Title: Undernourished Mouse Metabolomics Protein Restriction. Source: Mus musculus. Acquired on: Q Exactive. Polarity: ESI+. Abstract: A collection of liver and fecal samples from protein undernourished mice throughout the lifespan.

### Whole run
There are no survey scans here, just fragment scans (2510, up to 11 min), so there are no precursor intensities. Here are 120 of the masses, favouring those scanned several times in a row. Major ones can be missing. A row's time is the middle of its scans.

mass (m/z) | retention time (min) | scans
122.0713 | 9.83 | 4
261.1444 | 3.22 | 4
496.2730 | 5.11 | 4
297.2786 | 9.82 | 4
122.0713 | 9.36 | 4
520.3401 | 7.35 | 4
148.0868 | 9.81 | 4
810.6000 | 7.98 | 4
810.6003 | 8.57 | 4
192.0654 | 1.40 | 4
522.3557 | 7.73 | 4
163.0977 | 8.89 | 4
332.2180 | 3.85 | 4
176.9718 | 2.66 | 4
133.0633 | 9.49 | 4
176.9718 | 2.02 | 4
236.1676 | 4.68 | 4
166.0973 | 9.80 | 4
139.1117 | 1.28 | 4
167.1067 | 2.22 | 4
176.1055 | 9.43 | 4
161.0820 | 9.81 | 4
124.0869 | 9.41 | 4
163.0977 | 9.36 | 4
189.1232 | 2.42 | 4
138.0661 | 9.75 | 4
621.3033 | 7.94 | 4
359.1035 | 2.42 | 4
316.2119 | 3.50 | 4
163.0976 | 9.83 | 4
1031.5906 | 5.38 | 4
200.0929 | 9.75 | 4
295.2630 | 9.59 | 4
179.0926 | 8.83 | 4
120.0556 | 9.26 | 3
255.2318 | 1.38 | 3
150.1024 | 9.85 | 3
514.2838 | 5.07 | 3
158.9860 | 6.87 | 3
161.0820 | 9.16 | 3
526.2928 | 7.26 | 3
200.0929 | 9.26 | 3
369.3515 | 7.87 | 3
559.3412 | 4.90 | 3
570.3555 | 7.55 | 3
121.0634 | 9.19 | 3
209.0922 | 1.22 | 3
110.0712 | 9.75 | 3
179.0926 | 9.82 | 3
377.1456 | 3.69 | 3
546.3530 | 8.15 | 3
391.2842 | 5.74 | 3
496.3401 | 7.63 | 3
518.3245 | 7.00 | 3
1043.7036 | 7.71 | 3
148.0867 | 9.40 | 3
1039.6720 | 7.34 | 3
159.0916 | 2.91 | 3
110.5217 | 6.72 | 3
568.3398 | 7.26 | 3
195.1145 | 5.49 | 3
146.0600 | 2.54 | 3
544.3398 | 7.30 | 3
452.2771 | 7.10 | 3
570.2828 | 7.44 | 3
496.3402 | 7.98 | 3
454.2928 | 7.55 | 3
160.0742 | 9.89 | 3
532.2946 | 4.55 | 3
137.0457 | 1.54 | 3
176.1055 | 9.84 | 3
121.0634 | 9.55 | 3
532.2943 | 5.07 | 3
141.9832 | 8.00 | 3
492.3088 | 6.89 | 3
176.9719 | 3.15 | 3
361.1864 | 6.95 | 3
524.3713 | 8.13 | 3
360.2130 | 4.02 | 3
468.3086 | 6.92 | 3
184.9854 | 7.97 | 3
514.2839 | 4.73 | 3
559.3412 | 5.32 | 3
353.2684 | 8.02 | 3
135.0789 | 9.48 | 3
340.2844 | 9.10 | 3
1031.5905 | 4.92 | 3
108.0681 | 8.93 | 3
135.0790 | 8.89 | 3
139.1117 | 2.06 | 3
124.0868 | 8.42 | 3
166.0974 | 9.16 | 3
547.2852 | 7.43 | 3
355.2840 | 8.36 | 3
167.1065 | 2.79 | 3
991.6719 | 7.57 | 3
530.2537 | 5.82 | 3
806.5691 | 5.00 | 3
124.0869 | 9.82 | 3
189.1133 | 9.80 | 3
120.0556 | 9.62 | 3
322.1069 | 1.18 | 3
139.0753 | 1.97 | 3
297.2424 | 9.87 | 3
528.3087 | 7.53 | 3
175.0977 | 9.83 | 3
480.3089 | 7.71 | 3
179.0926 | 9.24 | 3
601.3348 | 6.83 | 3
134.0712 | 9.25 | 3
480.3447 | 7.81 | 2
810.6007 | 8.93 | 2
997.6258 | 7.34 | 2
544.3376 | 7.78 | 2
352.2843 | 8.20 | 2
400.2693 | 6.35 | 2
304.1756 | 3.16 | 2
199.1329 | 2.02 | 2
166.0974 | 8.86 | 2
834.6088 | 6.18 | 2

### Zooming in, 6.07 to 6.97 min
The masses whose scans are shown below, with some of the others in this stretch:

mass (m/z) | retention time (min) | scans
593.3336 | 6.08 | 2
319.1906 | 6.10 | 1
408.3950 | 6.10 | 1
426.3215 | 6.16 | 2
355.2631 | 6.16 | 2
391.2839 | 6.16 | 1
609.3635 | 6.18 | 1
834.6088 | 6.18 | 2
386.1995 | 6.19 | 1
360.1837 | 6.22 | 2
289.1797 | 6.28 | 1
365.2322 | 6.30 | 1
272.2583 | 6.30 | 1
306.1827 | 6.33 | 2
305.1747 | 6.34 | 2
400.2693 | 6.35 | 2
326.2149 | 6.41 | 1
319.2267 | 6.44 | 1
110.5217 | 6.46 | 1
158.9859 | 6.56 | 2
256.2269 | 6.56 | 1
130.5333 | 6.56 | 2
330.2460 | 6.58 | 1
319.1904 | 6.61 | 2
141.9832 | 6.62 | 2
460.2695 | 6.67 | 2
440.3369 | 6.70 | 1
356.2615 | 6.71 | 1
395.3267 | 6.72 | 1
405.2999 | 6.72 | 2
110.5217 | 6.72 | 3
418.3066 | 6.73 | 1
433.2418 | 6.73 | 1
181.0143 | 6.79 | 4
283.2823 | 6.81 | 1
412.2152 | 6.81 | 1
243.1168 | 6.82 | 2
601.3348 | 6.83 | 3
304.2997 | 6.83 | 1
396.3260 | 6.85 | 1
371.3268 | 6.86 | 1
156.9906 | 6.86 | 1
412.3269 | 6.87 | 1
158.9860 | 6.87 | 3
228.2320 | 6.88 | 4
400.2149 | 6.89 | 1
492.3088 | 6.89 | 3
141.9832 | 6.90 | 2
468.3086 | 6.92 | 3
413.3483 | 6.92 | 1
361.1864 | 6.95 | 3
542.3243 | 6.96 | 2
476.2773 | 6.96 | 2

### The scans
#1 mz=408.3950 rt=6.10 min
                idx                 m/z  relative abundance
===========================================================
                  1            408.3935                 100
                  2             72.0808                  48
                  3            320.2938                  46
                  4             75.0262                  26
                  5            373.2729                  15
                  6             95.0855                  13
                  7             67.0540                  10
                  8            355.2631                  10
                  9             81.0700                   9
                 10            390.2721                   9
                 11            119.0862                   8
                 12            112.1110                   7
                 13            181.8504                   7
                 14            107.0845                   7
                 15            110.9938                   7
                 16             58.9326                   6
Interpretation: Ion C25H50N3O+, likely [M+H]+ of C25H49N3O; structure open. Estimated probability 0.86.
Assigned peaks:
67.0540 C5H7+
72.0808 C4H10N+
81.0700 C6H9+
95.0855 C7H11+
107.0845 C8H11+
112.1110 C7H14N+
119.0862 C9H11+
320.2938 C21H38NO+ (C4H12N2 lost)
408.3935 precursor

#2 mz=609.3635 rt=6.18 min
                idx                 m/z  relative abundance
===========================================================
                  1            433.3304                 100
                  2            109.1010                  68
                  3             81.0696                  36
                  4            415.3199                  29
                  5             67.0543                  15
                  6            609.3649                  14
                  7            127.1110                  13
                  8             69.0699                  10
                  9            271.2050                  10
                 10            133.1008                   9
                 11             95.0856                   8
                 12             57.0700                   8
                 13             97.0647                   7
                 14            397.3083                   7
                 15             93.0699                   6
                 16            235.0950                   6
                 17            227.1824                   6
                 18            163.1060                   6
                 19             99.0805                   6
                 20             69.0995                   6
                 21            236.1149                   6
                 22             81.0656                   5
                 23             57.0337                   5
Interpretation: Ion formula probably C33H53O10+. The call may need more than this one scan. Estimated probability 0.74.
Assigned peaks:
57.0337 C3H5O+
57.0700 C4H9+
67.0543 C5H7+
69.0699 C5H9+
81.0696 C6H9+
93.0699 C7H9+
95.0856 C7H11+
97.0647 C6H9O+
99.0805 C6H11O+
109.1010 C8H13+
127.1110 C8H15O+
133.1008 C10H13+
271.2050 C19H27O+
397.3083 C27H41O2+
415.3199 C27H43O3+ (C6H10O7 lost)
433.3304 C27H45O4+ (C6H8O6 lost)
609.3649 precursor

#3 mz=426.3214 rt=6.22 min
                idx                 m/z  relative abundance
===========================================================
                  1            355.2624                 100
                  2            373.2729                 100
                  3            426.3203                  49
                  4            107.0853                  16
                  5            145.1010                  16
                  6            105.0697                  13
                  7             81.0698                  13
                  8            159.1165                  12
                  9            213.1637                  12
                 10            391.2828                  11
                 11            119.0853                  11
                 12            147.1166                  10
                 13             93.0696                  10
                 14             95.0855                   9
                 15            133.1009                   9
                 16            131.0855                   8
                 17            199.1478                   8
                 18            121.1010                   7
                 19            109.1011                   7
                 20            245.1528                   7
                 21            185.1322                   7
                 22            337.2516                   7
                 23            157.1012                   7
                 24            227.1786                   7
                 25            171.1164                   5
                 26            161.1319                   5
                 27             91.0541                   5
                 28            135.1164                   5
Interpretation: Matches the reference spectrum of cholic acid. Formula C24H40O5, ion [M+NH4]+, structure C1CC2(C)C(CC1O)CC(O)C1C2CC(O)C2(C)C(C(C)CCC(=O)O)CCC12. Isomers are not excluded.
Assigned peaks:
81.0698 C6H9+
91.0541 C7H7+
93.0696 C7H9+
95.0855 C7H11+
105.0697 C8H9+
107.0853 C8H11+
109.1011 C8H13+
119.0853 C9H11+
121.1010 C9H13+
131.0855 C10H11+
133.1009 C10H13+
135.1164 C10H15+
145.1010 C11H13+
147.1166 C11H15+
157.1012 C12H13+
159.1165 C12H15+
161.1319 C12H17+
171.1164 C13H15+
185.1322 C14H17+
199.1478 C15H19+
213.1637 C16H21+
227.1786 C17H23+
337.2516 C24H33O+
355.2624 C24H35O2+
373.2729 C24H37O3+ (2 H2O + NH3 lost)
391.2828 C24H39O4+ (H2O + NH3 lost)
426.3203 precursor

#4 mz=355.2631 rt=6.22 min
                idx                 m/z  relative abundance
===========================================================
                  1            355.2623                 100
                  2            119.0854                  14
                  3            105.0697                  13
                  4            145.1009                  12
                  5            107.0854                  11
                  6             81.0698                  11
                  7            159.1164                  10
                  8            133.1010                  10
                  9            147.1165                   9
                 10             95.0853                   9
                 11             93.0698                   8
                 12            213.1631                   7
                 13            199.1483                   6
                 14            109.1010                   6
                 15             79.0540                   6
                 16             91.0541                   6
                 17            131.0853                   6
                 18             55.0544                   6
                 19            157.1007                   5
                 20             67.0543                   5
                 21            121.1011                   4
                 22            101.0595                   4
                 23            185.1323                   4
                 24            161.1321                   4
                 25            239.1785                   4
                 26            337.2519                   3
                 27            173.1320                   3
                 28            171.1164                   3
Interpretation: Ion formula C24H35O2+; adduct and structure open. Estimated probability 1.00. Class: Steroids and steroid derivatives. Possibly formed in the source.
Assigned peaks:
55.0544 C4H7+
67.0543 C5H7+
79.0540 C6H7+
81.0698 C6H9+
91.0541 C7H7+
93.0698 C7H9+
95.0853 C7H11+
101.0595 C5H9O2+
105.0697 C8H9+
107.0854 C8H11+
109.1010 C8H13+
119.0854 C9H11+
121.1011 C9H13+
131.0853 C10H11+
133.1010 C10H13+
145.1009 C11H13+
147.1165 C11H15+
157.1007 C12H13+ (C12H22O2 lost)
159.1164 C12H15+ (C12H20O2 lost)
161.1321 C12H17+ (C12H18O2 lost)
171.1164 C13H15+ (C11H20O2 lost)
173.1320 C13H17+ (C11H18O2 lost)
185.1323 C14H17+ (C10H18O2 lost)
199.1483 C15H19+ (C9H16O2 lost)
213.1631 C16H21+ (C8H14O2 lost)
239.1785 C18H23+ (C6H12O2 lost)
337.2519 C24H33O+ (H2O lost)
355.2623 precursor

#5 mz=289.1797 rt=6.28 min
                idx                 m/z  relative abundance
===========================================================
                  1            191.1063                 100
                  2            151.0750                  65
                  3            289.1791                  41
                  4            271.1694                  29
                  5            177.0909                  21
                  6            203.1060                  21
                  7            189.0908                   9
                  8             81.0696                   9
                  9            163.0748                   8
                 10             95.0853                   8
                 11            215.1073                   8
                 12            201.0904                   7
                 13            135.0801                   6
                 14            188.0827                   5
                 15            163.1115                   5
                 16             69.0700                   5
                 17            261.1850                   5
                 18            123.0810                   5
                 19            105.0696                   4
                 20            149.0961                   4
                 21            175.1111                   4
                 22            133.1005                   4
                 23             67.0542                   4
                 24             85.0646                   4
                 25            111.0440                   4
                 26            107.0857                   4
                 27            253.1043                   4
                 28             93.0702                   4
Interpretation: Ion formula C18H25O3+; adduct and structure open. Estimated probability 0.99.
Assigned peaks:
67.0542 C5H7+
69.0700 C5H9+
81.0696 C6H9+
85.0646 C5H9O+
95.0853 C7H11+ (C11H14O3 lost)
105.0696 C8H9+ (C10H16O3 lost)
123.0810 C8H11O+ (C10H14O2 lost)
133.1005 C10H13+ (C8H12O3 lost)
135.0801 C9H11O+ (C9H14O2 lost)
149.0961 C10H13O+ (C8H12O2 lost)
151.0750 C9H11O2+ (C9H14O lost)
163.0748 C10H11O2+ (C8H14O lost)
163.1115 C11H15O+ (C7H10O2 lost)
175.1111 C12H15O+ (C6H10O2 lost)
177.0909 C11H13O2+ (C7H12O lost)
189.0908 C12H13O2+ (C6H12O lost)
191.1063 C12H15O2+ (C6H10O lost)
201.0904 C13H13O2+ (C5H12O lost)
203.1060 C13H15O2+ (C5H10O lost)
215.1073 C14H15O2+ (C4H10O lost)
261.1850 C17H25O2+ (CO lost)
271.1694 C18H23O2+ (H2O lost)
289.1791 precursor

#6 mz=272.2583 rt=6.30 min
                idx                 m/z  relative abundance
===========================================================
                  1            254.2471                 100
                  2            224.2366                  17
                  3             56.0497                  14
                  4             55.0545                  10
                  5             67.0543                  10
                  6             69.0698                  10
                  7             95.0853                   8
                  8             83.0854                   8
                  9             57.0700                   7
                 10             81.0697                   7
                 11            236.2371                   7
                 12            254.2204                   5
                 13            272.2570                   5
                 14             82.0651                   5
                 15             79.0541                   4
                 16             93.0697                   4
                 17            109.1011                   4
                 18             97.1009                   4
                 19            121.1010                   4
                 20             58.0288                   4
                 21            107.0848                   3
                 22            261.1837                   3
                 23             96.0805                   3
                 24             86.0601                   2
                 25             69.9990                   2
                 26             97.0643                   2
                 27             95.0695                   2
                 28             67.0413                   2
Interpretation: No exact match. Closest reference: 1-(hydroxyamino)pentadecan-2-ol, CCCCCCCCCCCCCC(O)CNO ([M+H]+ 260.2584), shifted by +12.0000 (+C). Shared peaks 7, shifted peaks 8. So [M+H]+ of C16H33NO2. The formula is firmer than the structure.
Assigned peaks:
55.0545 C4H7+
56.0497 C3H6N+
57.0700 C4H9+
67.0543 C5H7+
69.0698 C5H9+
79.0541 C6H7+
81.0697 C6H9+
82.0651 C5H8N+
83.0854 C6H11+ (C10H23NO2 lost)
93.0697 C7H9+
95.0853 C7H11+
96.0805 C6H10N+
97.1009 C7H13+ (C9H21NO2 lost)
107.0848 C8H11+
109.1011 C8H13+
121.1010 C9H13+
224.2366 C15H30N+ (CH4O2 lost)
236.2371 C16H30N+ (2 H2O lost)
254.2471 C16H32NO+ (H2O lost)
272.2570 precursor

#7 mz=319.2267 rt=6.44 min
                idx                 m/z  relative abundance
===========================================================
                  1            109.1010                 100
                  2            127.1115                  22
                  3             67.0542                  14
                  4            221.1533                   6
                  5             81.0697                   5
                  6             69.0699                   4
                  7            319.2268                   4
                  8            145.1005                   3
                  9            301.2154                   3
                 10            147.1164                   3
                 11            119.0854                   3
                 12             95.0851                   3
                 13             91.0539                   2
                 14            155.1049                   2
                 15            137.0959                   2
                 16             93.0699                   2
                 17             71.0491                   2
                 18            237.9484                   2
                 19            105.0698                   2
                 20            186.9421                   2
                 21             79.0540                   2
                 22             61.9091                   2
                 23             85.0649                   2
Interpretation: Ion formula C20H31O3+; adduct and structure open. Estimated probability 0.99.
Assigned peaks:
67.0542 C5H7+
69.0699 C5H9+
81.0697 C6H9+
109.1010 C8H13+
127.1115 C8H15O+ (C12H16O2 lost)
221.1533 C14H21O2+ (C6H10O lost)
319.2268 precursor

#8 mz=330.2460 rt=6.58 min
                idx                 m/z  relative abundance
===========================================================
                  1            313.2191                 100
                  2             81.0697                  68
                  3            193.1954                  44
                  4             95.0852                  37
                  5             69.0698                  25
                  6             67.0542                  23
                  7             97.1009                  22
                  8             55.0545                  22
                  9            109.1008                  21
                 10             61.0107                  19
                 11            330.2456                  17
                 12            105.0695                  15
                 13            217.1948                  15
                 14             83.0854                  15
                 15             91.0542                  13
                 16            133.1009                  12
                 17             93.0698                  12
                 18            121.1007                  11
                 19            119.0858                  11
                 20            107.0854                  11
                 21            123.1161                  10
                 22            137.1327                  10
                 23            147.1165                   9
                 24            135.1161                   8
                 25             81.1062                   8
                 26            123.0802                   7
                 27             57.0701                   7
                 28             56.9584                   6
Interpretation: Precursor loses NH3 to 313.2191. Low-mass fragments fit 137.1327 C10H17+, 123.0802 C8H11O+, 121.1007 C9H13+, 119.0858 C9H11+, 109.1008 C8H13+, 107.0854 C8H11+, 105.0695 C8H9+, 97.1009 C7H13+, 95.0852 C7H11+, 93.0698 C7H9+, 91.0542 C7H7+, 83.0854 C6H11+, 81.0697 C6H9+, 69.0698 C5H9+, 67.0542 C5H7+, 57.0701 C4H9+, 55.0545 C4H7+.

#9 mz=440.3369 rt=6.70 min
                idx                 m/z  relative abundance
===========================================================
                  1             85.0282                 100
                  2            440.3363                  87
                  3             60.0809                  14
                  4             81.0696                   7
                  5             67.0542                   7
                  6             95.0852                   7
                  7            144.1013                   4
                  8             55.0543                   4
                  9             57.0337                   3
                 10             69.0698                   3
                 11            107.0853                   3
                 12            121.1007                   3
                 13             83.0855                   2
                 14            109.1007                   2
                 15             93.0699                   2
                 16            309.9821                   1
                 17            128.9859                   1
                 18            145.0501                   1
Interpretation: Fragments are those of a acylcarnitine. Mass fits CAR 18:2;O, C25H45NO5, as [M+H]+.
Assigned peaks:
60.0809 C3H10N+
67.0542 C5H7+
81.0696 C6H9+
85.0282 C4H5O2+
95.0852 C7H11+
144.1013 C7H14NO2+
440.3363 precursor

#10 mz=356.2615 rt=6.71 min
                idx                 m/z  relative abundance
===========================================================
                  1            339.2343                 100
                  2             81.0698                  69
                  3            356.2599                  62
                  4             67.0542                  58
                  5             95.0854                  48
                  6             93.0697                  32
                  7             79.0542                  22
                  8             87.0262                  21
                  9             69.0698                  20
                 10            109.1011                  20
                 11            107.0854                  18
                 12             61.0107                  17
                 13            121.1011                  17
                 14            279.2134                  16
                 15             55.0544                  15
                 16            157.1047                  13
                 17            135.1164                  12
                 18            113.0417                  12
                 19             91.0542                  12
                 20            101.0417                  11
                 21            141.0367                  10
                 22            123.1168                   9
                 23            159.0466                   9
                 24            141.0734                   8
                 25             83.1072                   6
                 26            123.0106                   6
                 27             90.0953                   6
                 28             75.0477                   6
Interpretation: The ion is best explained as C20H38NO2S+.
Assigned peaks:
55.0544 C4H7+
61.0107 C2H5S+
67.0542 C5H7+
69.0698 C5H9+
79.0542 C6H7+
81.0698 C6H9+
87.0262 C4H7S+
91.0542 C7H7+
93.0697 C7H9+
95.0854 C7H11+
101.0417 C5H9S+
107.0854 C8H11+
109.1011 C8H13+
113.0417 C6H9S+
121.1011 C9H13+
123.1168 C9H15+
135.1164 C10H15+
141.0367 C7H9OS+
141.0734 C8H13S+
157.1047 C9H17S+ (C11H21NO2 lost)
159.0466 C7H11O2S+ (C13H27N lost)
279.2134 C18H31S+ (C2H7NO2 lost)
339.2343 C20H35O2S+ (NH3 lost)
356.2599 precursor

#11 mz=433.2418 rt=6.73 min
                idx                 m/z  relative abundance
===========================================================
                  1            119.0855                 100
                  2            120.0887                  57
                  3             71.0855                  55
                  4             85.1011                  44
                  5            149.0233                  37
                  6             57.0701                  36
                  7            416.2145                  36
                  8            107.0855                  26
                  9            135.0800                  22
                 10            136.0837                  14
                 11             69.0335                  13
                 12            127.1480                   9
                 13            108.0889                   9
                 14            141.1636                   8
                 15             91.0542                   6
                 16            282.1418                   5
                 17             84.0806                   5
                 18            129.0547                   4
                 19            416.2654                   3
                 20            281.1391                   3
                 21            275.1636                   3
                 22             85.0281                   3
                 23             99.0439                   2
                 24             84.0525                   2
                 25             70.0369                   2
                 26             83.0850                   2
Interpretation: Ranked ion formulas (unconfirmed): C20H34N4NaO5+ 0.27. Precursor loses NH3 to 416.2145. Low-mass fragments fit 141.1636 C10H21+, 135.0800 C9H11O+, 127.1480 C9H19+, 119.0855 C9H11+, 107.0855 C8H11+, 91.0542 C7H7+, 85.1011 C6H13+, 71.0855 C5H11+, 69.0335 C4H5O+, 57.0701 C4H9+.

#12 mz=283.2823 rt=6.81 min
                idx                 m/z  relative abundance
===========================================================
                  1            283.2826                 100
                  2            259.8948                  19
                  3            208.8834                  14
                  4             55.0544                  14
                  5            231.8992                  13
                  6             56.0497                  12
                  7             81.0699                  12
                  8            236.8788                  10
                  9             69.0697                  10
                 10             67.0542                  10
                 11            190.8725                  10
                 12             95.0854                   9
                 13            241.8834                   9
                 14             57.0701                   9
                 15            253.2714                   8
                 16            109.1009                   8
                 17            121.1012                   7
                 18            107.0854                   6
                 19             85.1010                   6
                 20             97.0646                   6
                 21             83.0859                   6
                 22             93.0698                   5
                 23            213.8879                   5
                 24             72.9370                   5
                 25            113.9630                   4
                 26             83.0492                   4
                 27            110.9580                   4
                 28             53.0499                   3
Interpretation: Ion formula probably C18H36NO+. The selected precursor is its M+1 isotope peak. Estimated probability 0.87.

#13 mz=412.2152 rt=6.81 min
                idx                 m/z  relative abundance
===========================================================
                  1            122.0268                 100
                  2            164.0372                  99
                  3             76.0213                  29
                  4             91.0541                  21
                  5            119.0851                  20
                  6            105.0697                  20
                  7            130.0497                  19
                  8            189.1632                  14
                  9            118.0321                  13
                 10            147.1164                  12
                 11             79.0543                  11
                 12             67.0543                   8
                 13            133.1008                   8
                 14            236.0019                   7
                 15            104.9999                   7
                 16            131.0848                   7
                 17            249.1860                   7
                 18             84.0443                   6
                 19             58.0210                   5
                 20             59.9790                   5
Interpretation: Ion C21H34NO5S+, likely [M+H]+ of C21H33NO5S; structure open. Estimated probability 0.91. Class: Carboxylic acids and derivatives.
Assigned peaks:
67.0543 C5H7+
76.0213 C2H6NS+
79.0543 C6H7+
84.0443 C4H6NO+
91.0541 C7H7+
104.9999 C3H5O2S+
105.0697 C8H9+
118.0321 C4H8NOS+
119.0851 C9H11+
122.0268 C3H8NO2S+
130.0497 C5H8NO3+
131.0848 C10H11+
133.1008 C10H13+
147.1164 C11H15+
164.0372 C5H10NO3S+
189.1632 C14H21+
Possible structures for C21H33NO5S [M+H]+ (probability):
CCCCCCCC=CC=CC=CC(CC(=O)O)SCC(NC(C)=O)C(=O)O (in silico), p=14%
CCCCCC=CC=CC=CC(CCCC(=O)O)SCC(NC(C)=O)C(=O)O (in silico), p=3%
other, p=83%

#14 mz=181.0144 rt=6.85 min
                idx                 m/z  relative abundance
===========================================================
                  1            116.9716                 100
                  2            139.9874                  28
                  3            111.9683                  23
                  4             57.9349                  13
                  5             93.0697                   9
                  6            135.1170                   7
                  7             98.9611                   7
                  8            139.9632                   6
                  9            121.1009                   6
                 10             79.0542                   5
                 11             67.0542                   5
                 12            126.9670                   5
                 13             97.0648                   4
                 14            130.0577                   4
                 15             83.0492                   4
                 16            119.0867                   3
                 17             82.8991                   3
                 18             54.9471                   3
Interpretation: Reads as inorganic or metal-containing ion. Estimated probability 0.80.

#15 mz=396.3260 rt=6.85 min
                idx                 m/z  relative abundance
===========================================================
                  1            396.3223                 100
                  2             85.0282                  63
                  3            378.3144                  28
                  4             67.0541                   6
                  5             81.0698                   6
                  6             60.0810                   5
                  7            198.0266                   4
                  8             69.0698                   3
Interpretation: Precursor loses H2O to 378.3144. Low-mass fragments fit 85.0282 C4H5O2+, 81.0698 C6H9+, 69.0698 C5H9+, 67.0541 C5H7+, 60.0810 C3H10N+. Often a marker: 85.0282 (the acylcarnitine marker); isomers are possible.

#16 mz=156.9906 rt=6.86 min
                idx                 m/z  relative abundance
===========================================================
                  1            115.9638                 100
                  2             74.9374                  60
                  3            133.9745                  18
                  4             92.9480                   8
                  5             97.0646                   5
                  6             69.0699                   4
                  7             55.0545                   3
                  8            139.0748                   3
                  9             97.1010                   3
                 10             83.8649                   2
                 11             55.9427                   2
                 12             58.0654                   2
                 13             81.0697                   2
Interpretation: Reads as inorganic or metal-containing ion. Estimated probability 0.80.

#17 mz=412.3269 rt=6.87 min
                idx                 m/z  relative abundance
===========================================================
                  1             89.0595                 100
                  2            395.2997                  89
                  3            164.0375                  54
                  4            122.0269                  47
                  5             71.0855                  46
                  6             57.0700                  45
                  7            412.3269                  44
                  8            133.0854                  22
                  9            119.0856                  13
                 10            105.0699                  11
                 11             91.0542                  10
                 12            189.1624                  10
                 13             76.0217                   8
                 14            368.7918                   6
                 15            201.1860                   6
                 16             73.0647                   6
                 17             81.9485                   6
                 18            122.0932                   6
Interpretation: Precursor loses NH3 to 395.2997. Low-mass fragments fit 133.0854 C6H13O3+, 119.0856 C9H11+, 105.0699 C8H9+, 91.0542 C7H7+, 89.0595 C4H9O2+, 73.0647 C4H9O+, 71.0855 C5H11+, 57.0700 C4H9+. Often a marker: 133.0854 (polyethylene glycol unit), 89.0595 (polyethylene glycol unit); isomers are possible.

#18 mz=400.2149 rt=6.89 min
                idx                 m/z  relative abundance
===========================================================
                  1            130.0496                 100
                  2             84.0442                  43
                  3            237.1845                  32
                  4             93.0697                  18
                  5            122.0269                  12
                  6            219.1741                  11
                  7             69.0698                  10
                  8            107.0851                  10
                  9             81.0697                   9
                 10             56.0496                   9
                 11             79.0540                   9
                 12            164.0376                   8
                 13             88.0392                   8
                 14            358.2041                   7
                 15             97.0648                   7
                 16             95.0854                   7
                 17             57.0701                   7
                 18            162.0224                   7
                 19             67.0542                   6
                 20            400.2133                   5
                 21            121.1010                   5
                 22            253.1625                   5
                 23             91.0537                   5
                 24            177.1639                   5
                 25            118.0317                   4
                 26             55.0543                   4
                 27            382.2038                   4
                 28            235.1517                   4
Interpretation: Best formula C20H33NO5S as [M+H]+; not identified further.
Assigned peaks:
55.0543 C4H7+
56.0496 C3H6N+
57.0701 C4H9+
67.0542 C5H7+
69.0698 C5H9+
79.0540 C6H7+
81.0697 C6H9+
84.0442 C4H6NO+
88.0392 C3H6NO2+
91.0537 C7H7+
93.0697 C7H9+
95.0854 C7H11+
97.0648 C6H9O+
107.0851 C8H11+
118.0317 C4H8NOS+
121.1010 C9H13+
122.0269 C3H8NO2S+
130.0496 C5H8NO3+
162.0224 C5H8NO3S+
164.0376 C5H10NO3S+
177.1639 C13H21+
219.1741 C15H23O+ (C5H11NO4S lost)
235.1517 C15H23S+ (C5H11NO5 lost)
237.1845 C15H25O2+ (C5H9NO3S lost)
253.1625 C15H25OS+ (C5H9NO4 lost)
358.2041 C18H32NO4S+ (C2H2O lost)
382.2038 C20H32NO4S+ (H2O lost)
400.2133 precursor

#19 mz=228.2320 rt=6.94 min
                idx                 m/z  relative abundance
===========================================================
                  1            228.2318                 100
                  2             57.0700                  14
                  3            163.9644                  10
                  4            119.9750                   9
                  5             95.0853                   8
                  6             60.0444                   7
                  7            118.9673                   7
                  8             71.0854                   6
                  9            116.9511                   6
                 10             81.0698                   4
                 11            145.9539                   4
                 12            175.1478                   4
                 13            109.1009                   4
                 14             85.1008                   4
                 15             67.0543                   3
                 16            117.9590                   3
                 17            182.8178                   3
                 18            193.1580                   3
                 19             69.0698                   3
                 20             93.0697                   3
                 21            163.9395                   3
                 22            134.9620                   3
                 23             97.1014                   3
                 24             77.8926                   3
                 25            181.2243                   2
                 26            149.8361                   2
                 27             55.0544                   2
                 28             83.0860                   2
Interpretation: Ion C14H30NO+, likely [M+H]+ of C14H29NO; structure open. Estimated probability 0.82.
Assigned peaks:
55.0544 C4H7+ (C10H23NO lost)
57.0700 C4H9+ (C10H21NO lost)
60.0444 C2H6NO+ (C12H24 lost)
67.0543 C5H7+
69.0698 C5H9+ (C9H21NO lost)
71.0854 C5H11+ (C9H19NO lost)
81.0698 C6H9+
83.0860 C6H11+ (C8H19NO lost)
85.1008 C6H13+ (C8H17NO lost)
93.0697 C7H9+
95.0853 C7H11+
97.1014 C7H13+ (C7H17NO lost)
109.1009 C8H13+
228.2318 precursor
Possible structures for C14H29NO [M+H]+ (probability):
N-dodecylacetamide, CCCCCCCCCCCCNC(C)=O, p=48%
other, p=52%

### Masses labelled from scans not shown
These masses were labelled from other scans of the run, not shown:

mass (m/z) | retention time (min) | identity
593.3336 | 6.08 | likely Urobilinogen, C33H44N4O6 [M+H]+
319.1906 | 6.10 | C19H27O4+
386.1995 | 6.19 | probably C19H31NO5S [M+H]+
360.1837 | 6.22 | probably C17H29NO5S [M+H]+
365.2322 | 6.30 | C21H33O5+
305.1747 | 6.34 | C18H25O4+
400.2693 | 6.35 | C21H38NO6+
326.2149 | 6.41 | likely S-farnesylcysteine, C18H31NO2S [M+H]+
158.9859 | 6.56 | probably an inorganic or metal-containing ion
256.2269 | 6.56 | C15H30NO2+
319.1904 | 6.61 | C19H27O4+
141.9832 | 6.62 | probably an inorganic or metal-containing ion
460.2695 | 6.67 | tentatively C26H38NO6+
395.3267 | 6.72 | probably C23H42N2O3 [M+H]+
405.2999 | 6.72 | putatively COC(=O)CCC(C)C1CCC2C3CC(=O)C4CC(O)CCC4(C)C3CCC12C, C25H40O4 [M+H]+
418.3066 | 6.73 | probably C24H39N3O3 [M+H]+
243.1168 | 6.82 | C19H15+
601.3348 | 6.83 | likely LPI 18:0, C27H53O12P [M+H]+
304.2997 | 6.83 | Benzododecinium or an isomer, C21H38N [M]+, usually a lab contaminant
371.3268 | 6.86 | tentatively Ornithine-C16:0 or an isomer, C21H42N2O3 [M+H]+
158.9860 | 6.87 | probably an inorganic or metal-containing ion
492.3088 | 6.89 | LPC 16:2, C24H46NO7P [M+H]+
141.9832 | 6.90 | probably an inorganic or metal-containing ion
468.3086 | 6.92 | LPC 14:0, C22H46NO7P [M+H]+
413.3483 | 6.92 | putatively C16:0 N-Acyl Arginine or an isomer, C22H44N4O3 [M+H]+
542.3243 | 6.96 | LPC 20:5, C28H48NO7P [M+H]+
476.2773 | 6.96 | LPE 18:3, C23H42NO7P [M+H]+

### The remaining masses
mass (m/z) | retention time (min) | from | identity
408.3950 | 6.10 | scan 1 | probably C25H49N3O [M+H]+
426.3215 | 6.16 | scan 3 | putatively cholic acid, C24H40O5 [M+NH4]+
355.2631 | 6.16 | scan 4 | C24H35O2+
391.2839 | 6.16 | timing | probably [M+H-H2O]+ of the molecule that gives 426.3215 (putatively cholic acid)
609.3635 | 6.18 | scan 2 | tentatively C33H53O10+
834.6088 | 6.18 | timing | probably [2M+NH4]+ of the molecule that gives 426.3215 (putatively cholic acid)
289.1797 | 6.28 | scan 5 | C18H25O3+
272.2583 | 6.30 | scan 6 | probably C16H33NO2 [M+H]+
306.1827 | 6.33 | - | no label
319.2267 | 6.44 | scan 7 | C20H31O3+
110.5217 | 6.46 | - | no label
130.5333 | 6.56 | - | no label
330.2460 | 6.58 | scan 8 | no label
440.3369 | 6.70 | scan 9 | CAR 18:2;O, C25H45NO5 [M+H]+
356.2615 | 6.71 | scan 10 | C20H38NO2S+
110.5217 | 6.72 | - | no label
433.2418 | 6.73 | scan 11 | no label
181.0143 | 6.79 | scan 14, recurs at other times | probably an inorganic or metal-containing ion (perhaps background, or a peak's tail)
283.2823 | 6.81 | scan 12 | perhaps an isotope peak of C18H36NO+
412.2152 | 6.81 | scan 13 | probably C21H33NO5S [M+H]+
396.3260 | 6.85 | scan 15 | no label
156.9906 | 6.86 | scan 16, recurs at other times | probably an inorganic or metal-containing ion (perhaps background, or a peak's tail)
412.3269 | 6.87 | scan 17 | no label
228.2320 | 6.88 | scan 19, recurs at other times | probably C14H29NO [M+H]+ (perhaps background, or a peak's tail)
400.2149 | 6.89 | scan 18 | probably C20H33NO5S [M+H]+
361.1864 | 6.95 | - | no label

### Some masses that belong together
- At 6.16 min, 3 masses probably come from one molecule, putatively cholic acid (C24H40O5): 426.3215 [M+NH4]+, 391.2839 [M+H-H2O]+ and 834.6088 [2M+NH4]+.